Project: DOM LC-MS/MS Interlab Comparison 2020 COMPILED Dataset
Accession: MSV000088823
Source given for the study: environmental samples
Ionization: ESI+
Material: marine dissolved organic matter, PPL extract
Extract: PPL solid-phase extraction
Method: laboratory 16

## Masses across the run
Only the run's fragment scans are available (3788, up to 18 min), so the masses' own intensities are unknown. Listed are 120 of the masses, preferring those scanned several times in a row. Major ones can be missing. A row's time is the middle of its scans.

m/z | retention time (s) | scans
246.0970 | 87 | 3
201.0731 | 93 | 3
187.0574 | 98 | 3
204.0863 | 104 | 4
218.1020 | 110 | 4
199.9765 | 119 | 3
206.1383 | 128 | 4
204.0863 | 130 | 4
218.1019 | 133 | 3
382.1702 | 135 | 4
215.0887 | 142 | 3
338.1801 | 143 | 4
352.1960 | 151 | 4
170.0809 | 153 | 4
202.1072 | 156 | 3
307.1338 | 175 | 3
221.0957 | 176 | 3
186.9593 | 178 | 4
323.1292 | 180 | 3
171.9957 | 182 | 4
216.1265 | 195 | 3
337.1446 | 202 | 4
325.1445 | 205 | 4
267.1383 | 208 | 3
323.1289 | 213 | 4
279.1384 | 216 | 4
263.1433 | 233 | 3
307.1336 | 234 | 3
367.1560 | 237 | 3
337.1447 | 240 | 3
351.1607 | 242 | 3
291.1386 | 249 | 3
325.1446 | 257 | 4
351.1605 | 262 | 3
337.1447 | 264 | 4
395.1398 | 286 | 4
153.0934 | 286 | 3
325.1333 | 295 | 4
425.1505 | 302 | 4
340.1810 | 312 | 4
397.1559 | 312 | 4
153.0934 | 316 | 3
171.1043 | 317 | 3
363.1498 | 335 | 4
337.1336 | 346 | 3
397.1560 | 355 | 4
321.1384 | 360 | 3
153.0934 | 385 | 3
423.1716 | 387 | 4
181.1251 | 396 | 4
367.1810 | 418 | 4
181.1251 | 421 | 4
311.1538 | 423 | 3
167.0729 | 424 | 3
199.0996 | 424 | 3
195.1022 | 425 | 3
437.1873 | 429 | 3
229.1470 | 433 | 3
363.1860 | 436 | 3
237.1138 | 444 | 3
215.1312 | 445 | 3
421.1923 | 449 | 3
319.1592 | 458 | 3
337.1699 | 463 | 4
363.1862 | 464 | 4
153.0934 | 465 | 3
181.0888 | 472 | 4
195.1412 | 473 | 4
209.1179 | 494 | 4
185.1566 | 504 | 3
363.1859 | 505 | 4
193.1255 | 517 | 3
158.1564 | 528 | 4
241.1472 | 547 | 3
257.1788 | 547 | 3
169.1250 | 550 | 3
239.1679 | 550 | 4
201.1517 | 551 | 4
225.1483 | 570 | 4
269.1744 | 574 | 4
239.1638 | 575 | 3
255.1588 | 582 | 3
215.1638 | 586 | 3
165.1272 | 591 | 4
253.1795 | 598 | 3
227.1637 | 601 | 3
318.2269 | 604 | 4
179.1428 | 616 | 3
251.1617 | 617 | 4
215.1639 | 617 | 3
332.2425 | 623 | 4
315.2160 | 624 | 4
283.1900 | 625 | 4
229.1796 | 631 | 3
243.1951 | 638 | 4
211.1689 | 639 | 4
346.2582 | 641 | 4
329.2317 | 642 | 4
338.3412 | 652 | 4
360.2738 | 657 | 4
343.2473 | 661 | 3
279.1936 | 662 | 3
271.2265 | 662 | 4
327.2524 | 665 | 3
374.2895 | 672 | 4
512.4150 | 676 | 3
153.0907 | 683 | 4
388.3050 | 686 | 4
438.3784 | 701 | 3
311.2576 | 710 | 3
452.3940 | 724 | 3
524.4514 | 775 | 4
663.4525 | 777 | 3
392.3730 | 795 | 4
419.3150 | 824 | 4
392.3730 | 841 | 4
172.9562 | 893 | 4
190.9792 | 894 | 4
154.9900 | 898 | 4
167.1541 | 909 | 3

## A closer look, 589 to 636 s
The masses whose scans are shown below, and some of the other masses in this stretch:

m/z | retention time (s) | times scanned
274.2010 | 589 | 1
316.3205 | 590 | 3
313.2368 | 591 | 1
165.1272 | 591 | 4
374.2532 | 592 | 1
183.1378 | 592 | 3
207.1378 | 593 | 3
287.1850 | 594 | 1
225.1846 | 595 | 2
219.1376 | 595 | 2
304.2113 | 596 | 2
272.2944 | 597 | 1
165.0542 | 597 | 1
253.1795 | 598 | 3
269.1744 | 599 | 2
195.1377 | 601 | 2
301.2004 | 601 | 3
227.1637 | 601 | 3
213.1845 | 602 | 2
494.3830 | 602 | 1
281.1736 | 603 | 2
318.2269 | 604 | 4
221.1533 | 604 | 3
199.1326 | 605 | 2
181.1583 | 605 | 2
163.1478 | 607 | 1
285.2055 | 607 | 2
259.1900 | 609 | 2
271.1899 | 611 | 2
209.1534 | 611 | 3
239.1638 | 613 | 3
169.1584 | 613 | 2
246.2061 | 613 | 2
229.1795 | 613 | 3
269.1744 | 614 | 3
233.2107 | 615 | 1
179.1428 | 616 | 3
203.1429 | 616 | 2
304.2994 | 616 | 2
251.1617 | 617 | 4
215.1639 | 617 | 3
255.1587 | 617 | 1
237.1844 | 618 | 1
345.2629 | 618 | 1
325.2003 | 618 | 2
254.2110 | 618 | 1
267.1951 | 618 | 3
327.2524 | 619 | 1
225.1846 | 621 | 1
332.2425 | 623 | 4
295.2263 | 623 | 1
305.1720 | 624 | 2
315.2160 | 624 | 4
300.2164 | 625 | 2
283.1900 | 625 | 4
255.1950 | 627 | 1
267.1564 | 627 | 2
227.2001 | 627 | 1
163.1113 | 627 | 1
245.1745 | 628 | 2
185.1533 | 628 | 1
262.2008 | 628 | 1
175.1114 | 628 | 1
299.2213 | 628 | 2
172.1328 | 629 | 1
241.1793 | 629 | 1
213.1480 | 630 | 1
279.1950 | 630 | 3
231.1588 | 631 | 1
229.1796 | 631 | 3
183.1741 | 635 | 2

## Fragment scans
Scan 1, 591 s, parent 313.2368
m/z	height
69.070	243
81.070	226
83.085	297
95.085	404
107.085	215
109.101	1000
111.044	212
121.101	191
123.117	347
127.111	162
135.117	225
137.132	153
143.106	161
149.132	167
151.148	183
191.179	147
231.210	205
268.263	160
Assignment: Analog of FA 16:1; mass difference +58.0055, +C2H2O2. That gives C18H32O4 ([M+H]+). The formula is firmer than the structure.
Peak assignments:
- 69.070 C5H9+
- 81.070 C6H9+
- 83.085 C6H11+
- 95.085 C7H11+
- 107.085 C8H11+
- 109.101 C8H13+
- 121.101 C9H13+
- 123.117 C9H15+
- 127.111 C8H15O+
- 135.117 C10H15+
- 137.132 C10H17+
- 143.106 C8H15O2+
- 149.132 C11H17+
- 151.148 C11H19+

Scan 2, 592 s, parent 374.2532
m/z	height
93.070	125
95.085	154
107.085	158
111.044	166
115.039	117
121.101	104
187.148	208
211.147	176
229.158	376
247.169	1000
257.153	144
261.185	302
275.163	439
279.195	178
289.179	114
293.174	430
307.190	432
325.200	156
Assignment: [M+NH4]+ of C19H32O6; a weak lead is dimethyl 6,12-dioxoheptadecanedioate, COC(=O)CCCCC(=O)CCCCCC(=O)CCCCC(=O)OC or something close to it. (p = 0.50). Class: Fatty Acyls.
Peak assignments:
- 93.070 C7H9+
- 95.085 C7H11+
- 107.085 C8H11+
- 111.044 C6H7O2+
- 115.039 C5H7O3+
- 121.101 C9H13+
- 187.148 C14H19+
- 211.147 C16H19+
- 229.158 C16H21O+
- 247.169 C16H23O2+
- 257.153 C17H21O2+
- 261.185 C17H25O2+
- 275.163 C17H23O3+
- 279.195 C17H27O3+
- 289.179 C18H25O3+
- 293.174 C17H25O4+
- 307.190 C18H27O4+
- 325.200 C18H29O5+

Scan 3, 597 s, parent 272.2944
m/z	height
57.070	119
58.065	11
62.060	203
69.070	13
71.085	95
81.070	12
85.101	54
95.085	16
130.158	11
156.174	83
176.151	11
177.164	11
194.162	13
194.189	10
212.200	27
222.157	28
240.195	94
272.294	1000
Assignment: C17H38NO+; most likely C17H37NO as [M+H]+. No structure assigned. (p = 0.98).
Peak assignments:
- 57.070 C4H9+
- 58.065 C3H8N+
- 62.060 C2H8NO+
- 69.070 C5H9+
- 71.085 C5H11+
- 81.070 C6H9+
- 85.101 C6H13+
- 95.085 C7H11+
- 130.158 C8H20N+
- 156.174 C10H22N+
- 272.294 precursor

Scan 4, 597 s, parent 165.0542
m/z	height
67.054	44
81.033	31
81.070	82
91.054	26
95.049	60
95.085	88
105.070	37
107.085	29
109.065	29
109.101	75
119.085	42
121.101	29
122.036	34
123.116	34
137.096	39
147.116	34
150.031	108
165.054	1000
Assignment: Composition C9H9O3+; not identified further. (p = 0.97).
Peak assignments:
- 67.054 C5H7+
- 81.033 C5H5O+
- 81.070 C6H9+
- 91.054 C7H7+
- 95.049 C6H7O+
- 109.065 C7H9O+
- 122.036 C7H6O2+•
- 150.031 C8H6O3+•
- 165.054 precursor

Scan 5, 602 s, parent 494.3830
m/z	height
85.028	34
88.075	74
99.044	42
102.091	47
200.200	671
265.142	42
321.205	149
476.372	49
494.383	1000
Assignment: C29H52NO5+; most likely C29H51NO5 as [M+H]+. No structure assigned. (p = 0.74).
Peak assignments:
- 85.028 C4H5O2+
- 88.075 C4H10NO+
- 99.044 C5H7O2+
- 102.091 C5H12NO+
- 200.200 C12H26NO+
- 265.142 C15H21O4+
- 321.205 C19H29O4+
- 476.372 C29H50NO4+
- 494.383 precursor

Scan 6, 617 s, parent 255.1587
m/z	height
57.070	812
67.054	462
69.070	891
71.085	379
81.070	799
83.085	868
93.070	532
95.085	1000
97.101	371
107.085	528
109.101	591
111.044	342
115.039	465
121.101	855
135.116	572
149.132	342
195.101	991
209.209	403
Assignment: Ion formula probably C14H23O4+. (p = 0.86).
Peak assignments:
- 57.070 C4H9+
- 67.054 C5H7+
- 69.070 C5H9+
- 71.085 C5H11+
- 81.070 C6H9+
- 83.085 C6H11+
- 93.070 C7H9+
- 95.085 C7H11+
- 97.101 C7H13+
- 107.085 C8H11+
- 109.101 C8H13+
- 111.044 C6H7O2+
- 115.039 C5H7O3+
- 121.101 C9H13+
- 135.116 C10H15+
- 149.132 C11H17+
- 195.101 C11H15O3+

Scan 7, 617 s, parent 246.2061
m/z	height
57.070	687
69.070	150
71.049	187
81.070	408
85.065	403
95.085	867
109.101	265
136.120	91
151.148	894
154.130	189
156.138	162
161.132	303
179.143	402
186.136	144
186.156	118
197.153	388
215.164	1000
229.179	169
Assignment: Composition C13H28NO3+; not identified further. (p = 1.00).
Peak assignments:
- 57.070 C4H9+
- 69.070 C5H9+
- 71.049 C4H7O+
- 81.070 C6H9+
- 85.065 C5H9O+
- 95.085 C7H11+
- 109.101 C8H13+
- 151.148 C11H19+
- 156.138 C9H18NO+
- 161.132 C12H17+
- 179.143 C12H19O+
- 197.153 C12H21O2+
- 215.164 C12H23O3+
- 229.179 C13H25O3+

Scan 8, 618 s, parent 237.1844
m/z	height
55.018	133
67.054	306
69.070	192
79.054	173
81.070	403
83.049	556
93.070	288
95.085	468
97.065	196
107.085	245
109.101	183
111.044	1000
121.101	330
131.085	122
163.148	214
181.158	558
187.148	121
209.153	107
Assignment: Composition C15H25O2+; not identified further. (p = 1.00).
Peak assignments:
- 55.018 C3H3O+
- 67.054 C5H7+
- 69.070 C5H9+
- 79.054 C6H7+
- 81.070 C6H9+
- 83.049 C5H7O+
- 93.070 C7H9+
- 95.085 C7H11+
- 97.065 C6H9O+
- 107.085 C8H11+
- 109.101 C8H13+
- 111.044 C6H7O2+
- 121.101 C9H13+
- 163.148 C12H19+
- 181.158 C12H21O+
- 187.148 C14H19+
- 209.153 C13H21O2+

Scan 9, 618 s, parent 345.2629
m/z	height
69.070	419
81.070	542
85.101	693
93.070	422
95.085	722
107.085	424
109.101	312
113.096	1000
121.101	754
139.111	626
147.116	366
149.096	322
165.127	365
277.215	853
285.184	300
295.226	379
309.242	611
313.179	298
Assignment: Tentatively the lipid FA 18:1;O3 methyl ester (C19H36O5, [M+H]+). (p = 0.51).
Peak assignments:
- 69.070 C5H9+
- 81.070 C6H9+
- 85.101 C6H13+
- 93.070 C7H9+
- 95.085 C7H11+
- 107.085 C8H11+
- 109.101 C8H13+
- 113.096 C7H13O+
- 121.101 C9H13+
- 139.111 C9H15O+
- 147.116 C11H15+
- 149.096 C10H13O+
- 165.127 C11H17O+
- 277.215 C18H29O2+
- 295.226 C18H31O3+
- 309.242 C19H33O3+

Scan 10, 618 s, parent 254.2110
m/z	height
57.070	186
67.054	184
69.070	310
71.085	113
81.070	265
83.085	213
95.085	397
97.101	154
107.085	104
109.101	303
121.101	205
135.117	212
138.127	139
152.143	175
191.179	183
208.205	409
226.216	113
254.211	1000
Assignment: Composition C15H28NO2+; not identified further. (p = 0.99).
Peak assignments:
- 57.070 C4H9+
- 67.054 C5H7+
- 69.070 C5H9+
- 71.085 C5H11+
- 81.070 C6H9+
- 83.085 C6H11+
- 95.085 C7H11+
- 97.101 C7H13+
- 107.085 C8H11+
- 109.101 C8H13+
- 121.101 C9H13+
- 135.117 C10H15+
- 138.127 C9H16N+
- 152.143 C10H18N+
- 191.179 C14H23+
- 208.205 C14H26N+
- 226.216 C14H28NO+
- 254.211 precursor

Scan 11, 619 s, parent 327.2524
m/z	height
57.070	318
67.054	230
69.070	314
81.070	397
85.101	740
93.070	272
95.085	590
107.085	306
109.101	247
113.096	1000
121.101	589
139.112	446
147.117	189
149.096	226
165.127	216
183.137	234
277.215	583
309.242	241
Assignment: Comes out with scan 9, and the two masses fit one molecule, C19H36O5, as [M+H]+ there and [M+H-H2O]+ here. That would make the ion C19H35O4+.
Peak assignments:
- 57.070 C4H9+
- 67.054 C5H7+
- 69.070 C5H9+
- 81.070 C6H9+
- 85.101 C6H13+
- 93.070 C7H9+
- 95.085 C7H11+
- 107.085 C8H11+
- 109.101 C8H13+
- 113.096 C7H13O+
- 121.101 C9H13+
- 139.112 C9H15O+
- 147.117 C11H15+
- 149.096 C10H13O+
- 165.127 C11H17O+
- 183.137 C11H19O2+
- 277.215 C18H29O2+
- 309.242 C19H33O3+

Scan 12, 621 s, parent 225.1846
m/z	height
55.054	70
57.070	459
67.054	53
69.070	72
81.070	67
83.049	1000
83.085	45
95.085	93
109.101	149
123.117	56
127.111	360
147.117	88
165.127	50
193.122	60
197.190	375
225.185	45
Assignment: Composition C14H25O2+; not identified further. (p = 1.00).
Peak assignments:
- 55.054 C4H7+
- 57.070 C4H9+
- 67.054 C5H7+
- 69.070 C5H9+
- 81.070 C6H9+
- 83.049 C5H7O+
- 83.085 C6H11+
- 95.085 C7H11+
- 109.101 C8H13+
- 123.117 C9H15+
- 127.111 C8H15O+
- 147.117 C11H15+
- 165.127 C11H17O+
- 197.190 C13H25O+
- 225.185 precursor

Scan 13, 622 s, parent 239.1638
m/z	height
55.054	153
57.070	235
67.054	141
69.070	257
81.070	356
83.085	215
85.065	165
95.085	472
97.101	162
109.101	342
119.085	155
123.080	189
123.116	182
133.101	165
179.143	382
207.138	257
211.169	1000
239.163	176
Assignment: Composition C14H23O3+; not identified further. (p = 0.99).
Peak assignments:
- 55.054 C4H7+
- 57.070 C4H9+
- 67.054 C5H7+
- 69.070 C5H9+
- 81.070 C6H9+
- 83.085 C6H11+
- 85.065 C5H9O+
- 95.085 C7H11+
- 97.101 C7H13+
- 109.101 C8H13+
- 119.085 C9H11+
- 123.080 C8H11O+
- 123.116 C9H15+
- 133.101 C10H13+
- 179.143 C12H19O+
- 207.138 C13H19O2+
- 211.169 C13H23O2+
- 239.163 precursor

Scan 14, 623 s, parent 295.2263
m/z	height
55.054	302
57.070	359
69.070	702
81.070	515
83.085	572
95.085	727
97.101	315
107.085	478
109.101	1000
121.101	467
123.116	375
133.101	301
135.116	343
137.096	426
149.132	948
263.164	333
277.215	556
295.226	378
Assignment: Composition C18H31O3+; not identified further. (p = 1.00).
Peak assignments:
- 55.054 C4H7+
- 57.070 C4H9+
- 69.070 C5H9+
- 81.070 C6H9+
- 83.085 C6H11+
- 95.085 C7H11+
- 97.101 C7H13+
- 107.085 C8H11+
- 109.101 C8H13+
- 121.101 C9H13+
- 123.116 C9H15+
- 133.101 C10H13+
- 135.116 C10H15+
- 137.096 C9H13O+
- 149.132 C11H17+
- 277.215 C18H29O2+
- 295.226 precursor

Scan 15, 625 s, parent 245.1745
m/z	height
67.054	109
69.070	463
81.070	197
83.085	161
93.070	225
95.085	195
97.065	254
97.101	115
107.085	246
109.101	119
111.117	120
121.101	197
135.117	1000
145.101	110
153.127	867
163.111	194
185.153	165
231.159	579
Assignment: C13H25O4+; most likely C13H24O4 as [M+H]+. No structure assigned. (p = 0.97). Class: Fatty Acyls.
Candidates for C13H24O4 [M+H]+, with the chance of each:
- Dimethyl undecanedioate, COC(=O)CCCCCCCCCC(=O)OC: 14%
- 12-methoxy-12-oxododecanoic acid, COC(=O)CCCCCCCCCCC(=O)O: 4%
- none of these: 82%
Peak assignments:
- 67.054 C5H7+
- 69.070 C5H9+
- 81.070 C6H9+
- 83.085 C6H11+
- 93.070 C7H9+
- 95.085 C7H11+
- 97.065 C6H9O+
- 97.101 C7H13+
- 107.085 C8H11+
- 109.101 C8H13+
- 111.117 C8H15+
- 121.101 C9H13+
- 135.117 C10H15+
- 145.101 C11H13+
- 153.127 C10H17O+
- 163.111 C11H15O+
- 185.153 C11H21O2+
- 231.159 C12H23O4+

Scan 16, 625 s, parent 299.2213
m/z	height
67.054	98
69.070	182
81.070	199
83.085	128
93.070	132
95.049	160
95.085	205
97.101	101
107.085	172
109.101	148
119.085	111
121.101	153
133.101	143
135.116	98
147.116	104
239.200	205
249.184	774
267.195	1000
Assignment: C17H31O4+; most likely C17H30O4 as [M+H]+. No structure assigned. (p = 0.95).
Peak assignments:
- 67.054 C5H7+
- 69.070 C5H9+
- 81.070 C6H9+
- 83.085 C6H11+
- 93.070 C7H9+
- 95.049 C6H7O+
- 95.085 C7H11+
- 97.101 C7H13+
- 107.085 C8H11+
- 109.101 C8H13+
- 119.085 C9H11+
- 121.101 C9H13+
- 133.101 C10H13+
- 135.116 C10H15+
- 147.116 C11H15+
- 239.200 C15H27O2+
- 249.184 C16H25O2+
- 267.195 C16H27O3+

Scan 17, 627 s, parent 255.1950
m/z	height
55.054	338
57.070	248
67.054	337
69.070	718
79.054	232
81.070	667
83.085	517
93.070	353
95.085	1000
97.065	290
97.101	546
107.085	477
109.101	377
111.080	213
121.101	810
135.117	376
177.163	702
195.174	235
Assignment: Composition C15H27O3+; not identified further. (p = 1.00).
Peak assignments:
- 55.054 C4H7+
- 57.070 C4H9+
- 67.054 C5H7+
- 69.070 C5H9+
- 79.054 C6H7+
- 81.070 C6H9+
- 83.085 C6H11+
- 93.070 C7H9+
- 95.085 C7H11+
- 97.065 C6H9O+
- 97.101 C7H13+
- 107.085 C8H11+
- 109.101 C8H13+
- 111.080 C7H11O+
- 121.101 C9H13+
- 135.117 C10H15+
- 177.163 C13H21+
- 195.174 C13H23O+

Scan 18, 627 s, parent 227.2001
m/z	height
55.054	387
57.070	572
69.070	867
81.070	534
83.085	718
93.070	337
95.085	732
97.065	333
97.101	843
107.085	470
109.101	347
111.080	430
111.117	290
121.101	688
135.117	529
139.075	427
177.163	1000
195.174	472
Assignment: Composition C14H27O2+; not identified further. (p = 1.00). Class: Fatty Acyls.
Peak assignments:
- 55.054 C4H7+
- 57.070 C4H9+
- 69.070 C5H9+
- 81.070 C6H9+
- 83.085 C6H11+
- 93.070 C7H9+
- 95.085 C7H11+
- 97.065 C6H9O+
- 97.101 C7H13+
- 107.085 C8H11+
- 109.101 C8H13+
- 111.080 C7H11O+
- 111.117 C8H15+
- 121.101 C9H13+
- 177.163 C13H21+
- 195.174 C13H23O+

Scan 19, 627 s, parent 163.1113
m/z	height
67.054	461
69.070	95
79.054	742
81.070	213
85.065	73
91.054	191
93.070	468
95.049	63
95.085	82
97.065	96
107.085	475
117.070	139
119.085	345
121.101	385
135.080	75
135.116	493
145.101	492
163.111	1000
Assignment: Composition C11H15O+; not identified further. (p = 1.00).
Peak assignments:
- 67.054 C5H7+
- 69.070 C5H9+
- 79.054 C6H7+
- 81.070 C6H9+
- 85.065 C5H9O+
- 91.054 C7H7+
- 93.070 C7H9+
- 95.049 C6H7O+
- 95.085 C7H11+
- 97.065 C6H9O+
- 107.085 C8H11+
- 117.070 C9H9+
- 119.085 C9H11+
- 121.101 C9H13+
- 135.080 C9H11O+
- 135.116 C10H15+
- 145.101 C11H13+
- 163.111 precursor

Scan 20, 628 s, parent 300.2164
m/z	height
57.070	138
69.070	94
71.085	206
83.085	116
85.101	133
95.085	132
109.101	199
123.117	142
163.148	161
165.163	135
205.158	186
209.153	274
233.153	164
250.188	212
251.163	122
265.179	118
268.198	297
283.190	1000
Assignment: Composition C16H30NO4+; not identified further. (p = 1.00).
Peak assignments:
- 57.070 C4H9+
- 69.070 C5H9+
- 71.085 C5H11+
- 83.085 C6H11+
- 85.101 C6H13+
- 95.085 C7H11+
- 109.101 C8H13+
- 123.117 C9H15+
- 163.148 C12H19+
- 165.163 C12H21+
- 205.158 C14H21O+
- 209.153 C13H21O2+
- 233.153 C15H21O2+
- 251.163 C15H23O3+
- 265.179 C16H25O3+
- 283.190 C16H27O4+

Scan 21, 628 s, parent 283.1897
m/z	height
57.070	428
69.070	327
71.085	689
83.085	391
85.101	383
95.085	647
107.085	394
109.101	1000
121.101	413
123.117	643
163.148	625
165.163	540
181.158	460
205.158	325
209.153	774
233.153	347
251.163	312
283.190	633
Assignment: Composition C16H27O4+; not identified further. (p = 1.00).
Peak assignments:
- 57.070 C4H9+
- 69.070 C5H9+
- 71.085 C5H11+
- 83.085 C6H11+
- 85.101 C6H13+
- 95.085 C7H11+
- 107.085 C8H11+
- 109.101 C8H13+
- 121.101 C9H13+
- 123.117 C9H15+
- 163.148 C12H19+
- 165.163 C12H21+
- 181.158 C12H21O+
- 205.158 C14H21O+
- 209.153 C13H21O2+
- 233.153 C15H21O2+
- 251.163 C15H23O3+
- 283.190 precursor

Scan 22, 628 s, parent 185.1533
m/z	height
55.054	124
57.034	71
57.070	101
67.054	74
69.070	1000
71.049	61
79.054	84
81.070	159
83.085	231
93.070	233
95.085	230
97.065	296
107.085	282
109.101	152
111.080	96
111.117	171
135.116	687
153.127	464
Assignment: Composition C11H21O2+; not identified further. (p = 1.00).
Peak assignments:
- 55.054 C4H7+
- 57.034 C3H5O+
- 57.070 C4H9+
- 67.054 C5H7+
- 69.070 C5H9+
- 71.049 C4H7O+
- 79.054 C6H7+
- 81.070 C6H9+
- 83.085 C6H11+
- 93.070 C7H9+
- 95.085 C7H11+
- 97.065 C6H9O+
- 107.085 C8H11+
- 109.101 C8H13+
- 111.080 C7H11O+
- 111.117 C8H15+
- 135.116 C10H15+
- 153.127 C10H17O+

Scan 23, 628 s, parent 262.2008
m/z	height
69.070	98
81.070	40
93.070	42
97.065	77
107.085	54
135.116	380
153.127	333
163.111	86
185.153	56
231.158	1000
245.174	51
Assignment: Comes out with scan 15, and together they fit one molecule, C13H24O4, as [M+H]+ there and [M+NH4]+ here. [M+NH4]+ of C13H24O4; best candidate, uncertain: Dimethyl undecanedioate, COC(=O)CCCCCCCCCC(=O)OC. (p = 0.52).
Candidates for C13H24O4 [M+NH4]+, with the chance of each:
- Dimethyl undecanedioate, COC(=O)CCCCCCCCCC(=O)OC: 52%
- Brassylic acid, O=C(O)CCCCCCCCCCCC(=O)O: 3%
- 12-methoxy-12-oxododecanoic acid, COC(=O)CCCCCCCCCCC(=O)O: 3%
- none of these: 42%
Peak assignments:
- 69.070 C5H9+
- 81.070 C6H9+
- 93.070 C7H9+
- 97.065 C6H9O+
- 107.085 C8H11+
- 135.116 C10H15+
- 153.127 C10H17O+
- 163.111 C11H15O+
- 185.153 C11H21O2+
- 231.158 C12H23O4+
- 245.174 C13H25O4+

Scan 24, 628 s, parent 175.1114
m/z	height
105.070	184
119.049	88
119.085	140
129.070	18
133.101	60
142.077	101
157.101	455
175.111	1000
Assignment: Composition C12H15O+; not identified further. (p = 1.00).
Peak assignments:
- 105.070 C8H9+
- 119.049 C8H7O+
- 119.085 C9H11+
- 129.070 C10H9+
- 133.101 C10H13+
- 142.077 C11H10+•
- 157.101 C12H13+
- 175.111 precursor

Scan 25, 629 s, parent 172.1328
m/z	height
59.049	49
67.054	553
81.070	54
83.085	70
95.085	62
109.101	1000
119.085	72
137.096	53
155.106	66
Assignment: Composition C9H18NO2+; not identified further. (p = 1.00).
Peak assignments:
- 59.049 C3H7O+
- 67.054 C5H7+
- 81.070 C6H9+
- 83.085 C6H11+
- 95.085 C7H11+
- 109.101 C8H13+
- 119.085 C9H11+
- 137.096 C9H13O+
- 155.106 C9H15O2+

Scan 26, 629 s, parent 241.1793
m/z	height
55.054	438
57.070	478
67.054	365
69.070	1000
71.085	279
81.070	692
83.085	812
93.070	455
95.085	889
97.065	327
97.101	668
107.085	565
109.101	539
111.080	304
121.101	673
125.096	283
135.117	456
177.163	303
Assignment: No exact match. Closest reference: FA 14:1 ([M+H]+ 227.2006), shifted by +13.9793 (+O -H2). So [M+H]+ of C14H24O3. Reads as CH2 oxidized to a carbonyl. The link is tentative.
Peak assignments:
- 55.054 C4H7+
- 57.070 C4H9+
- 67.054 C5H7+
- 69.070 C5H9+
- 71.085 C5H11+
- 81.070 C6H9+
- 83.085 C6H11+
- 93.070 C7H9+
- 95.085 C7H11+
- 97.065 C6H9O+
- 97.101 C7H13+
- 107.085 C8H11+
- 109.101 C8H13+
- 111.080 C7H11O+
- 121.101 C9H13+
- 125.096 C8H13O+
- 135.117 C10H15+

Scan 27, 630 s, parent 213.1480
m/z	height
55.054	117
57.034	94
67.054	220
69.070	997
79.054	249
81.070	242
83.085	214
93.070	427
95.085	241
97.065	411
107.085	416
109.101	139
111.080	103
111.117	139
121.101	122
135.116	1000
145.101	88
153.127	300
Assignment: Composition C12H21O3+; not identified further. (p = 1.00).
Peak assignments:
- 55.054 C4H7+
- 57.034 C3H5O+
- 67.054 C5H7+
- 69.070 C5H9+
- 79.054 C6H7+
- 81.070 C6H9+
- 83.085 C6H11+
- 93.070 C7H9+
- 95.085 C7H11+
- 97.065 C6H9O+
- 107.085 C8H11+
- 109.101 C8H13+
- 111.080 C7H11O+
- 111.117 C8H15+
- 121.101 C9H13+
- 135.116 C10H15+
- 145.101 C11H13+
- 153.127 C10H17O+

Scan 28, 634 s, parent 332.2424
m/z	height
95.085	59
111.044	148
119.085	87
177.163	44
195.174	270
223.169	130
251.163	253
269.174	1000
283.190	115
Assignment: C17H34NO5+; most likely C17H30O5 as [M+NH4]+. No structure assigned. (p = 0.98).
Peak assignments:
- 95.085 C7H11+
- 111.044 C6H7O2+
- 119.085 C9H11+
- 177.163 C13H21+
- 195.174 C13H23O+
- 223.169 C14H23O2+
- 251.163 C15H23O3+
- 269.174 C15H25O4+
- 283.190 C16H27O4+

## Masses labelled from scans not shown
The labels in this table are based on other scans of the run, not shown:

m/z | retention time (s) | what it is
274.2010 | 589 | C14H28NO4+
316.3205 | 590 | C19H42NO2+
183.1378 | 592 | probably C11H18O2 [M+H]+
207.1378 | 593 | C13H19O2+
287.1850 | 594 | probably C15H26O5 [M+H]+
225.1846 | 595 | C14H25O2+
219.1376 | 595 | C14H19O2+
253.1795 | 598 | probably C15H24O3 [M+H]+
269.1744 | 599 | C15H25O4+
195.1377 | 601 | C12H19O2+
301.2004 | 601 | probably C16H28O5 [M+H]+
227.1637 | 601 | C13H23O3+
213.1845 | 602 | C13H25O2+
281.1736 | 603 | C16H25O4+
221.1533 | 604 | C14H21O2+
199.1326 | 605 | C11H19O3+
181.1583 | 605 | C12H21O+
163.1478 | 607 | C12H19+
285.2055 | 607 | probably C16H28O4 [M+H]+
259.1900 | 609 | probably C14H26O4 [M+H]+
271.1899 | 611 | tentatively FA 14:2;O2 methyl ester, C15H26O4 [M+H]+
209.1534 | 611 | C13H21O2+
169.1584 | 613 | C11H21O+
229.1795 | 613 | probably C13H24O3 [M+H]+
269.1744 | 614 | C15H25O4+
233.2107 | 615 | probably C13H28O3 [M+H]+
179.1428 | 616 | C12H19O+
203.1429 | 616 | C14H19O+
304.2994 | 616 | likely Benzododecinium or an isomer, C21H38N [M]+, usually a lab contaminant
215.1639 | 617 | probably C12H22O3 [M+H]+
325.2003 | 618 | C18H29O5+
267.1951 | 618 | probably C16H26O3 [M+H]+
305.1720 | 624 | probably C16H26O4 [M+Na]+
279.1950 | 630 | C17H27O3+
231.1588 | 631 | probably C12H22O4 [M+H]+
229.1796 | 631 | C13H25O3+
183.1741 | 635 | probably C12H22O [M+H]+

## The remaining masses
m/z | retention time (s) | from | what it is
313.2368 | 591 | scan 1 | probably C18H32O4 [M+H]+
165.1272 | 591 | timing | probably [M+H-H2O]+ of the molecule that gives 183.1378 (C11H18O2)
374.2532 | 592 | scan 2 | tentatively dimethyl 6,12-dioxoheptadecanedioate or an isomer, C19H32O6 [M+NH4]+
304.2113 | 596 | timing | probably [M+NH4]+ of the molecule that gives 287.1850 (C15H26O5)
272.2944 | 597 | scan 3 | probably C17H37NO [M+H]+
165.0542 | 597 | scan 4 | C9H9O3+
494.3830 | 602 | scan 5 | probably C29H51NO5 [M+H]+
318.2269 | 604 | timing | probably [M+NH4]+ of the molecule that gives 301.2004 (C16H28O5)
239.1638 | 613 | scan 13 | C14H23O3+
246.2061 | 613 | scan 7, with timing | probably [M+NH4]+ of the molecule that gives 229.1795 (C13H24O3)
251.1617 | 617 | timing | probably [M+Na]+ of the molecule that gives 229.1795 (C13H24O3)
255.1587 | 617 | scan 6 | tentatively C14H23O4+
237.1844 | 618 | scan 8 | C15H25O2+
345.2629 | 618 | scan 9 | tentatively FA 18:1;O3 methyl ester, C19H36O5 [M+H]+
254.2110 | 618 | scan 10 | C15H28NO2+
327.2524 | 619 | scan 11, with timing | probably [M+H-H2O]+ of the molecule that gives 345.2629 (tentatively FA 18:1;O3 methyl ester)
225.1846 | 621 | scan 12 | C14H25O2+
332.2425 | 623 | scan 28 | probably C17H30O5 [M+NH4]+
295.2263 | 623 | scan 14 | C18H31O3+
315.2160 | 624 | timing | probably [M+H]+ of the molecule that gives 332.2425 (C17H30O5)
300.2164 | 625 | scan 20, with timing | probably [M+NH4]+ of the molecule that gives 305.1720 (C16H26O4)
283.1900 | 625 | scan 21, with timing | probably [M+H]+ of the molecule that gives 305.1720 (C16H26O4)
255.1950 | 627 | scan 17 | C15H27O3+, in a PEG-type series, so probably a contaminant
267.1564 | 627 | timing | probably [M+Na]+ of the molecule that gives 262.2008 (tentatively Dimethyl undecanedioate), usually a lab contaminant
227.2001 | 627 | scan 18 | C14H27O2+
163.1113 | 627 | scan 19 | C11H15O+
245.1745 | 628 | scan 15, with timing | probably [M+H]+ of the molecule that gives 262.2008 (tentatively Dimethyl undecanedioate), usually a lab contaminant
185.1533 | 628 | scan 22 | C11H21O2+
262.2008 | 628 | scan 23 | tentatively Dimethyl undecanedioate, C13H24O4 [M+NH4]+, usually a lab contaminant
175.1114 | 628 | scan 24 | C12H15O+
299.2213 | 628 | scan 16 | probably C17H30O4 [M+H]+, in a PEG-type series, so probably a contaminant
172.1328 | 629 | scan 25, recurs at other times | C9H18NO2+ (perhaps background, or a peak's tail)
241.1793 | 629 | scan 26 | probably C14H24O3 [M+H]+
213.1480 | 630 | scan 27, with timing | probably [M+H-H2O]+ of the molecule that gives 231.1588 (C12H22O4)

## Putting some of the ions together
- At 592 s, 2 masses probably come from one molecule, C11H18O2: 183.1378 [M+H]+ and 165.1272 [M+H-H2O]+.
- At 594 s, 2 masses probably come from one molecule, C15H26O5: 287.1850 [M+H]+ and 304.2113 [M+NH4]+.
- At 601 s, 2 masses probably come from one molecule, C16H28O5: 301.2004 [M+H]+ and 318.2269 [M+NH4]+.
- At 613 s, 3 masses probably come from one molecule, C13H24O3: 229.1795 [M+H]+, 251.1617 [M+Na]+ and 246.2061 [M+NH4]+.
- At 618 s, 2 masses probably come from one molecule, tentatively FA 18:1;O3 methyl ester (C19H36O5): 345.2629 [M+H]+ and 327.2524 [M+H-H2O]+.
- At 623 s, 2 masses probably come from one molecule, C17H30O5: 332.2425 [M+NH4]+ and 315.2160 [M+H]+.
- At 624 s, 3 masses probably come from one molecule, C16H26O4: 305.1720 [M+Na]+, 283.1900 [M+H]+ and 300.2164 [M+NH4]+.
- At 628 s, 3 masses probably come from one molecule, tentatively Dimethyl undecanedioate (C13H24O4), usually a lab contaminant: 262.2008 [M+NH4]+, 245.1745 [M+H]+ and 267.1564 [M+Na]+.
- At 631 s, 2 masses probably come from one molecule, C12H22O4: 231.1588 [M+H]+ and 213.1480 [M+H-H2O]+.